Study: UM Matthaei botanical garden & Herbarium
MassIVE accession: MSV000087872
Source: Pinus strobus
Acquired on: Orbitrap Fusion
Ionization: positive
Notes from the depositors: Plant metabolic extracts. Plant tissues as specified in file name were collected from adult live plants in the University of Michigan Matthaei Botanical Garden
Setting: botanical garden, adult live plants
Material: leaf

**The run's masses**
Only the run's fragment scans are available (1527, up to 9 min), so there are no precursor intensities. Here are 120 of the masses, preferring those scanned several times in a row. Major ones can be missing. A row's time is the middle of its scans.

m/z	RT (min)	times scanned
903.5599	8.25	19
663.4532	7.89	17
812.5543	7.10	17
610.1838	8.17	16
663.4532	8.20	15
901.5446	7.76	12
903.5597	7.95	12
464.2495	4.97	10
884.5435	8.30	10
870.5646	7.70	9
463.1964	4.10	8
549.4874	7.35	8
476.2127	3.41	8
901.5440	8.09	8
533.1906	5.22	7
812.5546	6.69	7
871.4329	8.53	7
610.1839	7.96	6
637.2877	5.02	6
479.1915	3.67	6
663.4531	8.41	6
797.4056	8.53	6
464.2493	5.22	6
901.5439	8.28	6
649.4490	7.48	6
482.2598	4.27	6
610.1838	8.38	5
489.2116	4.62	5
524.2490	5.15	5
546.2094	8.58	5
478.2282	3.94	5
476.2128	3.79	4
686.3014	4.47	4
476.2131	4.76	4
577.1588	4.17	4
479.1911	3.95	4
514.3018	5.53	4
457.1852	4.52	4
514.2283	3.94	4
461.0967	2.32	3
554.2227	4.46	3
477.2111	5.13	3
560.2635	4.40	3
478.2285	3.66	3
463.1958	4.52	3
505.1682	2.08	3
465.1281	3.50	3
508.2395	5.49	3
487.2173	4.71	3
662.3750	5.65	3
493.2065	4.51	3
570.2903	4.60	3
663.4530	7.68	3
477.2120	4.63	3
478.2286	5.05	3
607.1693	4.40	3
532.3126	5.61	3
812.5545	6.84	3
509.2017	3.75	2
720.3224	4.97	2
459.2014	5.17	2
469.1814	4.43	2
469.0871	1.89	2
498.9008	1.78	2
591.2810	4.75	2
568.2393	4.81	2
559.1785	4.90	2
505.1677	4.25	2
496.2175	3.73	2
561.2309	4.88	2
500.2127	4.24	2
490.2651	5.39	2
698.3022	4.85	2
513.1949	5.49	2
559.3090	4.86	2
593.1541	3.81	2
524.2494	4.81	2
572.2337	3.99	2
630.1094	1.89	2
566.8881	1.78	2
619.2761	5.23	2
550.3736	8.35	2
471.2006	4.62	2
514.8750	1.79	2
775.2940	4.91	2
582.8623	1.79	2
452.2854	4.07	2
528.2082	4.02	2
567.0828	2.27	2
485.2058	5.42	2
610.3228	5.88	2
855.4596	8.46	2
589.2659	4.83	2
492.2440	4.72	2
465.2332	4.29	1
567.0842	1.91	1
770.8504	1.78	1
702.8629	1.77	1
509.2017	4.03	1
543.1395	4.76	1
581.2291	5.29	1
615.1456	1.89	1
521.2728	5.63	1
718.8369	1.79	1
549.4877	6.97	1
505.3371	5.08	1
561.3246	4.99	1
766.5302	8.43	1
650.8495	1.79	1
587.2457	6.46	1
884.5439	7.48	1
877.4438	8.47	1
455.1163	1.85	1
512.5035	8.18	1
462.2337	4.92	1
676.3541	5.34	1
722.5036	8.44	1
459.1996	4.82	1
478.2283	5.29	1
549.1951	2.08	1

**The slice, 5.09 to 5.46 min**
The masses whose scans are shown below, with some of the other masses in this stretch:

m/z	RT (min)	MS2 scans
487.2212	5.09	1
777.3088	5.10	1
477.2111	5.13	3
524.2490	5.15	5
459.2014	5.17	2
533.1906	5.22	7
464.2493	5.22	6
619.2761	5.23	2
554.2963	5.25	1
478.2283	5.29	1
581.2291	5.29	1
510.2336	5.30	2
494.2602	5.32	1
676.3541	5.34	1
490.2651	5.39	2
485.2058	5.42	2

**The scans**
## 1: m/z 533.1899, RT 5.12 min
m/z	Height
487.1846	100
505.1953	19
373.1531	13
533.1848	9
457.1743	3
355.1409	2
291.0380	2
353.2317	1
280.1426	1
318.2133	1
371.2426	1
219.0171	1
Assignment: Neutral losses: CO to 505.1953, CH2O2 to 487.1846. Formula: undetermined. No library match.

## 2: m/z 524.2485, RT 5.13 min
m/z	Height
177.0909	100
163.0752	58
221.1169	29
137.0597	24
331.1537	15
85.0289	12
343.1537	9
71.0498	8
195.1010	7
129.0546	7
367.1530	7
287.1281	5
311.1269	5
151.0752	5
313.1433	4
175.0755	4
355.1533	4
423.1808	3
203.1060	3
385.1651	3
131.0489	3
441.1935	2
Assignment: [M+NH4]+ of C26H34O10; probably Icariside E4, COc1cc(C2Oc3c(OC)cc(CCCO)cc3C2CO)ccc1OC1OC(C)C(O)C(O)C1O or a near isomer.
Peak formulas, by exact mass:
71.0498 C4H7O+
85.0289 C4H5O2+
129.0546 C6H9O3+
137.0597 C8H9O2+
151.0752 C9H11O2+
163.0752 C10H11O2+
177.0909 C11H13O2+
195.1010 C11H15O3+
221.1169 C13H17O3+
287.1281 C17H19O4+
313.1433 C19H21O4+
331.1537 C19H23O5+
343.1537 C20H23O5+
Candidates for C26H34O10 [M+NH4]+, with the chance of each:
Icariside E4, COc1cc(C2Oc3c(OC)cc(CCCO)cc3C2CO)ccc1OC1OC(C)C(O)C(O)C1O (24%)
Dihydrodehydrodiconiferyl alcohol 9-O-, COc1cc(C2Oc3c(OC)cc(CCCO)cc3C2COC2OC(C)C(O)C(O)C2O)ccc1O (10%)
COc1ccc(C2Oc3c(OC)cc(CCCO)cc3C2COC2OC(C)C(O)C(O)C2O)cc1O (7%)
something else (59%)

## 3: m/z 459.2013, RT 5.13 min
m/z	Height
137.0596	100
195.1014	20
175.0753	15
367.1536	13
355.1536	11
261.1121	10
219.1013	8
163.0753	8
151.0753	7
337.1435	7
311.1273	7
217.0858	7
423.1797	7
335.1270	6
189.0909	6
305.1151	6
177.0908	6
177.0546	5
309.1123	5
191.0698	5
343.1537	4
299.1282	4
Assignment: Ion formula probably C25H31O8+.
Peak formulas, by exact mass:
137.0596 C8H9O2+
151.0753 C9H11O2+
163.0753 C10H11O2+
175.0753 C11H11O2+
177.0546 C10H9O3+
177.0908 C11H13O2+
189.0909 C12H13O2+
191.0698 C11H11O3+
195.1014 C11H15O3+
217.0858 C13H13O3+
219.1013 C13H15O3+
261.1121 C15H17O4+
299.1282 C18H19O4+
309.1123 C19H17O4+
311.1273 C19H19O4+
337.1435 C21H21O4+
343.1537 C20H23O5+
355.1536 C21H23O5+
367.1536 C22H23O5+
423.1797 C25H27O6+

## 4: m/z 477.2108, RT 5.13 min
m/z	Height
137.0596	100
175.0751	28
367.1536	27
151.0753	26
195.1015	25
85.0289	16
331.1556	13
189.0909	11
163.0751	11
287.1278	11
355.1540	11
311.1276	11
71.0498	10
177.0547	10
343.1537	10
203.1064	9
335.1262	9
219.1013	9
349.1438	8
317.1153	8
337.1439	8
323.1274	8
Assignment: Likely formula C25H32O9 ([M+H]+, ion C25H33O9+).
Peak formulas, by exact mass:
71.0498 C4H7O+
85.0289 C4H5O2+
137.0596 C8H9O2+
151.0753 C9H11O2+
163.0751 C10H11O2+
175.0751 C11H11O2+
177.0547 C10H9O3+
189.0909 C12H13O2+
195.1015 C11H15O3+
203.1064 C13H15O2+
219.1013 C13H15O3+
287.1278 C17H19O4+
311.1276 C19H19O4+
331.1556 C19H23O5+
343.1537 C20H23O5+
349.1438 C22H21O4+
355.1540 C21H23O5+
367.1536 C22H23O5+

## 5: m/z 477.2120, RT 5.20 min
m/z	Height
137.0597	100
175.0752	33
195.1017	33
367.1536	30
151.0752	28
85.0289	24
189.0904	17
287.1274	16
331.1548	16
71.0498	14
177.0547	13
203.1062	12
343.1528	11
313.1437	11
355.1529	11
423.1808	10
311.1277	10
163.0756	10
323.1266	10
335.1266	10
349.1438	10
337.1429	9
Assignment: Likely formula C25H32O9 ([M+H]+, ion C25H33O9+).
Peak formulas, by exact mass:
71.0498 C4H7O+
85.0289 C4H5O2+
137.0597 C8H9O2+
151.0752 C9H11O2+
163.0756 C10H11O2+
175.0752 C11H11O2+
177.0547 C10H9O3+
189.0904 C12H13O2+
195.1017 C11H15O3+
203.1062 C13H15O2+
287.1274 C17H19O4+
311.1277 C19H19O4+
313.1437 C19H21O4+
331.1548 C19H23O5+
343.1528 C20H23O5+
349.1438 C22H21O4+
355.1529 C21H23O5+
367.1536 C22H23O5+
423.1808 C25H27O6+

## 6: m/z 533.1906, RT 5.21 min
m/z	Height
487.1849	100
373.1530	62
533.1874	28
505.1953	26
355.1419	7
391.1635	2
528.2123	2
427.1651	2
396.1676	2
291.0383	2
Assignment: Neutral losses: CO to 505.1953, CH2O2 to 487.1849. Ranked ion formulas (unconfirmed): C29H29N2O8+, score 0.28. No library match.

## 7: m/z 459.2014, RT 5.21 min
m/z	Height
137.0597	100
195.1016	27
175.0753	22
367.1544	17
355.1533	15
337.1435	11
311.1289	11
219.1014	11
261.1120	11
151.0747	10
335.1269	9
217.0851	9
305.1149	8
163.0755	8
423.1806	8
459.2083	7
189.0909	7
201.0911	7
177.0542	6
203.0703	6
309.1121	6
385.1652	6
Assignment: Elutes with scan 4, and the two masses fit one molecule, C25H32O9, as [M+H]+ there and [M+H-H2O]+ here. So this ion is probably C25H31O8+.
Peak formulas, by exact mass:
137.0597 C8H9O2+
151.0747 C9H11O2+
163.0755 C10H11O2+
175.0753 C11H11O2+
177.0542 C10H9O3+
189.0909 C12H13O2+
195.1016 C11H15O3+
201.0911 C13H13O2+
203.0703 C12H11O3+
217.0851 C13H13O3+
219.1014 C13H15O3+
261.1120 C15H17O4+
309.1121 C19H17O4+
311.1289 C19H19O4+
337.1435 C21H21O4+
355.1533 C21H23O5+
367.1544 C22H23O5+
385.1652 C22H25O6+
423.1806 C25H27O6+

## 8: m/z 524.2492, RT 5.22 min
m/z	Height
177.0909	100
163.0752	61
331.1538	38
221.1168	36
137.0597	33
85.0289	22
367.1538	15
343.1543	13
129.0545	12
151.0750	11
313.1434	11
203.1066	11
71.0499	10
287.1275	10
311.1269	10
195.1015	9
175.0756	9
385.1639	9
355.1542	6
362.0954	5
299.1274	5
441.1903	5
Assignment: [M+NH4]+ of C26H34O10; probably Icariside E4, COc1cc(C2Oc3c(OC)cc(CCCO)cc3C2CO)ccc1OC1OC(C)C(O)C(O)C1O or a near isomer.
Peak formulas, by exact mass:
71.0499 C4H7O+
85.0289 C4H5O2+
129.0545 C6H9O3+
137.0597 C8H9O2+
151.0750 C9H11O2+
163.0752 C10H11O2+
175.0756 C11H11O2+
177.0909 C11H13O2+
195.1015 C11H15O3+
203.1066 C13H15O2+
221.1168 C13H17O3+
287.1275 C17H19O4+
299.1274 C18H19O4+
313.1434 C19H21O4+
331.1538 C19H23O5+
343.1543 C20H23O5+
441.1903 C25H29O7+
Candidates for C26H34O10 [M+NH4]+, with the chance of each:
Icariside E4, COc1cc(C2Oc3c(OC)cc(CCCO)cc3C2CO)ccc1OC1OC(C)C(O)C(O)C1O (24%)
Dihydrodehydrodiconiferyl alcohol 9-O-, COc1cc(C2Oc3c(OC)cc(CCCO)cc3C2COC2OC(C)C(O)C(O)C2O)ccc1O (10%)
COc1ccc(C2Oc3c(OC)cc(CCCO)cc3C2COC2OC(C)C(O)C(O)C2O)cc1O (7%)
something else (59%)

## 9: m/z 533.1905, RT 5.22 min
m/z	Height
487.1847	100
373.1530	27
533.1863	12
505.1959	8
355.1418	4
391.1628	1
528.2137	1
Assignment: Ion formula probably C25H32NaO11+. What was isolated is the M+2 isotope of that ion.

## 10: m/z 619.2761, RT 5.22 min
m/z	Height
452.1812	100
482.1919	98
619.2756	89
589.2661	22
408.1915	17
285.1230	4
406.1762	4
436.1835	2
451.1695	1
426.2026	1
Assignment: Likely formula C33H38N4O8 ([M+H]+, ion C33H39N4O8+).
Peak formulas, by exact mass:
408.1915 C23H26N3O4+
452.1812 C24H26N3O6+
482.1919 C25H28N3O7+
589.2661 C32H37N4O7+
619.2756 C33H39N4O8+ precursor

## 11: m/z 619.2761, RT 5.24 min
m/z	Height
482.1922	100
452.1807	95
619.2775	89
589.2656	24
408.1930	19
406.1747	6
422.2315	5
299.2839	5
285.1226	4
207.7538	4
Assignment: Likely formula C33H38N4O8 ([M+H]+, ion C33H39N4O8+).
Peak formulas, by exact mass:
285.1226 C16H17N2O3+
406.1747 C23H24N3O4+
408.1930 C23H26N3O4+
452.1807 C24H26N3O6+
482.1922 C25H28N3O7+
589.2656 C32H37N4O7+
619.2775 C33H39N4O8+ precursor

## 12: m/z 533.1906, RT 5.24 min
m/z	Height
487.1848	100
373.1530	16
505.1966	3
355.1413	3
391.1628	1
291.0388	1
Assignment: Neutral losses: CH2O2 to 487.1848. Ranked ion formulas (unconfirmed): C29H29N2O8+, score 0.22; C20H37O14S+, score 0.09. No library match.

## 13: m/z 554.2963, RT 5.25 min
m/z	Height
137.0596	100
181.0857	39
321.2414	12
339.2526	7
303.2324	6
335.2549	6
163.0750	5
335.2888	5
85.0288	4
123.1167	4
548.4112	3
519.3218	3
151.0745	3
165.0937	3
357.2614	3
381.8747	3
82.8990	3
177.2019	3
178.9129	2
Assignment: Ion formula probably C28H44NO10+.
Peak formulas, by exact mass:
85.0288 C4H5O2+
137.0596 C8H9O2+
163.0750 C10H11O2+
181.0857 C10H13O3+
303.2324 C20H31O2+
321.2414 C20H33O3+
339.2526 C20H35O4+
Candidates for C28H40O10 [M+NH4]+, with the chance of each:
c1cc2ccc1OCCOCCOCCOCCOc1ccc(cc1)OCCOCCOCCOCCO2 (40%)
c1ccc2c(c1)OCCOCCOCCOCCOc1ccccc1OCCOCCOCCOCCO2 (10%)
c1ccc2c(c1)OCCOCCOCCOCCOCCOc1ccccc1OCCOCCOCCO2 (4%)
C1#CCOCCOCCOCCOCCOc2cccc(c2)OCCOCCOCCOCCOCC#C1 (3%)
something else (43%)

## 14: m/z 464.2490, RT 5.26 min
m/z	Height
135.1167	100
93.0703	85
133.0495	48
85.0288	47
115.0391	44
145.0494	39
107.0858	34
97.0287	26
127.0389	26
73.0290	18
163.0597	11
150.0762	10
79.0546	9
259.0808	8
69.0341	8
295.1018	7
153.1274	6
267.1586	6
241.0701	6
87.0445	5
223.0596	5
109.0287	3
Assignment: Likely formula C21H34O10 ([M+NH4]+, ion C21H38NO10+).
Peak formulas, by exact mass:
69.0341 C4H5O+
73.0290 C3H5O2+
79.0546 C6H7+
85.0288 C4H5O2+
87.0445 C4H7O2+
93.0703 C7H9+
97.0287 C5H5O2+
107.0858 C8H11+
115.0391 C5H7O3+
127.0389 C6H7O3+
133.0495 C5H9O4+
135.1167 C10H15+
145.0494 C6H9O4+
150.0762 C5H12NO4+
153.1274 C10H17O+
163.0597 C6H11O5+
223.0596 C11H11O5+
241.0701 C11H13O6+
259.0808 C11H15O7+
267.1586 C15H23O4+
295.1018 C11H19O9+
Candidates for C21H34O10 [M+NH4]+, with the chance of each:
CC1(C)C2CC=C(COC3OC(COC4OCC(O)(CO)C4O)C(O)C(O)C3O)C1C2 (7%)
CC1(C)C2CC=C(COC3OC(COC4OC(CO)C(O)C4O)C(O)C(O)C3O)C1C2 (6%)
CC1(C)C2C=C(COC3OC(COC4OCC(O)(CO)C4O)C(O)C(O)C3O)CC1C2 (6%)
CC1(C)C2CC=C(COC3OC(COC4OCC(O)C(O)C4O)C(O)C(O)C3O)C1C2 (5%)
something else (76%)

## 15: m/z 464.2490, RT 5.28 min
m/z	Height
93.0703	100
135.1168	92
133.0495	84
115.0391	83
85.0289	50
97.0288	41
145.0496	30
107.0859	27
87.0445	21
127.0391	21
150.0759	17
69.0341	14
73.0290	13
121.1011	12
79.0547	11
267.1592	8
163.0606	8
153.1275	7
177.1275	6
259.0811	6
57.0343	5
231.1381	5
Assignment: Likely formula C21H34O10 ([M+NH4]+, ion C21H38NO10+).
Peak formulas, by exact mass:
57.0343 C3H5O+
69.0341 C4H5O+
73.0290 C3H5O2+
79.0547 C6H7+
85.0289 C4H5O2+
87.0445 C4H7O2+
93.0703 C7H9+
97.0288 C5H5O2+
107.0859 C8H11+
115.0391 C5H7O3+
121.1011 C9H13+
127.0391 C6H7O3+
133.0495 C5H9O4+
135.1168 C10H15+
145.0496 C6H9O4+
150.0759 C5H12NO4+
153.1275 C10H17O+
163.0606 C6H11O5+
177.1275 C12H17O+
231.1381 C15H19O2+
259.0811 C11H15O7+
267.1592 C15H23O4+
Candidates for C21H34O10 [M+NH4]+, with the chance of each:
CC1(C)C2CC=C(COC3OC(COC4OCC(O)(CO)C4O)C(O)C(O)C3O)C1C2 (7%)
CC1(C)C2CC=C(COC3OC(COC4OC(CO)C(O)C4O)C(O)C(O)C3O)C1C2 (6%)
CC1(C)C2C=C(COC3OC(COC4OCC(O)(CO)C4O)C(O)C(O)C3O)CC1C2 (6%)
CC1(C)C2CC=C(COC3OC(COC4OCC(O)C(O)C4O)C(O)C(O)C3O)C1C2 (5%)
something else (76%)

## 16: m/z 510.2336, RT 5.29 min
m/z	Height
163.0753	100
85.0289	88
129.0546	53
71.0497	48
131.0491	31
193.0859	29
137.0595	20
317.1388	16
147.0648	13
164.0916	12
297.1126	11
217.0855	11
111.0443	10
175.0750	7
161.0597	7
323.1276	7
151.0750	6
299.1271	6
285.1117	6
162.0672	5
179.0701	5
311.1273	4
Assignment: Likely formula C25H32O10 ([M+NH4]+, ion C25H36NO10+).
Peak formulas, by exact mass:
71.0497 C4H7O+
85.0289 C4H5O2+
111.0443 C6H7O2+
129.0546 C6H9O3+
131.0491 C9H7O+
137.0595 C8H9O2+
147.0648 C6H11O4+
151.0750 C9H11O2+
161.0597 C10H9O2+
163.0753 C10H11O2+
164.0916 C6H14NO4+
175.0750 C11H11O2+
179.0701 C10H11O3+
193.0859 C11H13O3+
217.0855 C13H13O3+
285.1117 C17H17O4+
299.1271 C18H19O4+
317.1388 C18H21O5+
Candidates for C25H32O10 [M+NH4]+, with the chance of each:
Massonianoside B, COc1cc(C2Oc3c(O)cc(CCCO)cc3C2CO)ccc1OC1OC(C)C(O)C(O)C1O (16%)
COc1cc(C2Oc3cc(CCCO)ccc3OC2COC2OC(C)C(O)C(O)C2O)ccc1O (5%)
something else (79%)

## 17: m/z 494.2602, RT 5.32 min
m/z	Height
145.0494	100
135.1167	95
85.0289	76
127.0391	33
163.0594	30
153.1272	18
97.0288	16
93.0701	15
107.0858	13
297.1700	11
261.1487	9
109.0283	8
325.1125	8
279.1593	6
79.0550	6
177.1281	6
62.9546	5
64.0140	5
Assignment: Likely formula C22H36O11 ([M+NH4]+, ion C22H40NO11+).
Peak formulas, by exact mass:
79.0550 C6H7+
85.0289 C4H5O2+
93.0701 C7H9+
97.0288 C5H5O2+
107.0858 C8H11+
109.0283 C6H5O2+
127.0391 C6H7O3+
135.1167 C10H15+
145.0494 C6H9O4+
153.1272 C10H17O+
163.0594 C6H11O5+
177.1281 C12H17O+
261.1487 C16H21O3+
297.1700 C16H25O5+
325.1125 C12H21O10+

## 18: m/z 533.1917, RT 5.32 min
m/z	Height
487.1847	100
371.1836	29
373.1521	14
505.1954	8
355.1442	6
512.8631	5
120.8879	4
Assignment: Neutral losses: CH2O2 to 487.1847. Ranked ion formulas (unconfirmed): C29H29N2O8+, score 0.62. The first would be C29H28N2O8 as [M+H]+. If C29H29N2O8+: assigned ions: 505.1954 C28H29N2O7+, 487.1847 C28H27N2O6+, 355.1442 C23H19N2O2+. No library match.

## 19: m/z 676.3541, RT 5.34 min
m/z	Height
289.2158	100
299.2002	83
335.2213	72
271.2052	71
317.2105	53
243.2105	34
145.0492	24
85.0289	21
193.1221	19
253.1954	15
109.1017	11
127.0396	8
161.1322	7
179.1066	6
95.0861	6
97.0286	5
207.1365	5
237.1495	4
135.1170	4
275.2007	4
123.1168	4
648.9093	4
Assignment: Likely formula C32H50O14 ([M+NH4]+, ion C32H54NO14+).
Peak formulas, by exact mass:
85.0289 C4H5O2+
95.0861 C7H11+
97.0286 C5H5O2+
109.1017 C8H13+
123.1168 C9H15+
127.0396 C6H7O3+
135.1170 C10H15+
145.0492 C6H9O4+
161.1322 C12H17+
179.1066 C11H15O2+
193.1221 C12H17O2+
237.1495 C14H21O3+
243.2105 C18H27+
253.1954 C19H25+
271.2052 C19H27O+
275.2007 C18H27O2+
289.2158 C19H29O2+
299.2002 C20H27O2+
317.2105 C20H29O3+
335.2213 C20H31O4+

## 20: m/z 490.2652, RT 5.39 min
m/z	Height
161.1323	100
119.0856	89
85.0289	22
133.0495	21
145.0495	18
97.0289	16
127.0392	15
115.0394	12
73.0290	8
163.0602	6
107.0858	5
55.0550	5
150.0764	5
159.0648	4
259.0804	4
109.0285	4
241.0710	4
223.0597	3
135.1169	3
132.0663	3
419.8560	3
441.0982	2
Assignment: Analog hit: [(1S,5R)-6,6-Dimethylbicyclo[3.1.1]hept-2-en-2-yl]methyl 6-O-alpha-L-arabinopyranosyl-beta-D-glucopyranoside | CC1(C)C2CC=C(COC3OC(COC4OCC(O)C(O)C4O)C(O)C(O)C3O)C1C2 | [M+NH4]+ | delta +26.0157 | +C2H2. Formula C23H36O10, [M+NH4]+. The formula is firmer than the structure.
Peak formulas, by exact mass:
55.0550 C4H7+
73.0290 C3H5O2+
85.0289 C4H5O2+
97.0289 C5H5O2+
107.0858 C8H11+
109.0285 C6H5O2+
115.0394 C5H7O3+
119.0856 C9H11+
127.0392 C6H7O3+
133.0495 C5H9O4+
135.1169 C10H15+
145.0495 C6H9O4+
150.0764 C5H12NO4+
159.0648 C7H11O4+
161.1323 C12H17+
163.0602 C6H11O5+
223.0597 C11H11O5+
241.0710 C11H13O6+
259.0804 C11H15O7+

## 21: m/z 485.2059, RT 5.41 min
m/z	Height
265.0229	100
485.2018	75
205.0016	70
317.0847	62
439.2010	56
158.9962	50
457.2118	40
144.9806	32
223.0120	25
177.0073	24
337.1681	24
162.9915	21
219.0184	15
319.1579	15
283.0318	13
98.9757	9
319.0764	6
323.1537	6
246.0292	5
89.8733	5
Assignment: Neutral losses: CO to 457.2118, CH2O2 to 439.2010. Formula: undetermined. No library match.

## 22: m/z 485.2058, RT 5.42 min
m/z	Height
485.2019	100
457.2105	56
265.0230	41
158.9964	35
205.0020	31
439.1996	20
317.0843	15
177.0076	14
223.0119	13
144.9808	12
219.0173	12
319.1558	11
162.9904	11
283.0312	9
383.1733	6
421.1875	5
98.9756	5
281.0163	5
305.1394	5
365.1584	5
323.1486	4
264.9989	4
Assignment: Neutral losses: CO to 457.2105, CH2O2 to 439.1996. Formula: undetermined. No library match.

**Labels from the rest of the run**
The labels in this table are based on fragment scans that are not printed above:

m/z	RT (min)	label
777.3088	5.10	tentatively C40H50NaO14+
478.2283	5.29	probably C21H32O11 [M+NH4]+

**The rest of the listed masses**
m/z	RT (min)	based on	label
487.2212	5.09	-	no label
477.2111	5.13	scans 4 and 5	probably C25H32O9 [M+H]+
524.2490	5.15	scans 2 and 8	likely Icariside E4 or an isomer, C26H34O10 [M+NH4]+
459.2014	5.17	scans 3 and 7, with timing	probably [M+H-H2O]+ of the molecule that gives 477.2111 (C25H32O9)
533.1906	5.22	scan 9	perhaps an isotope peak of C25H32NaO11+
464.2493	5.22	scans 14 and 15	probably C21H34O10 [M+NH4]+
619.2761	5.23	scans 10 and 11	probably C33H38N4O8 [M+H]+
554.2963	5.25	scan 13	tentatively C28H44NO10+
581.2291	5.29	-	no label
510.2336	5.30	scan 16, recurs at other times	probably C25H32O10 [M+NH4]+ (perhaps background, or a peak's tail)
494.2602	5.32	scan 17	probably C22H36O11 [M+NH4]+
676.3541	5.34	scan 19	probably C32H50O14 [M+NH4]+
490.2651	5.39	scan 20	probably C23H36O10 [M+NH4]+
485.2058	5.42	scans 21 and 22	no label

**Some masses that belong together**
- At 5.13 min, 2 masses probably come from one molecule, C25H32O9: 477.2111 [M+H]+ and 459.2014 [M+H-H2O]+.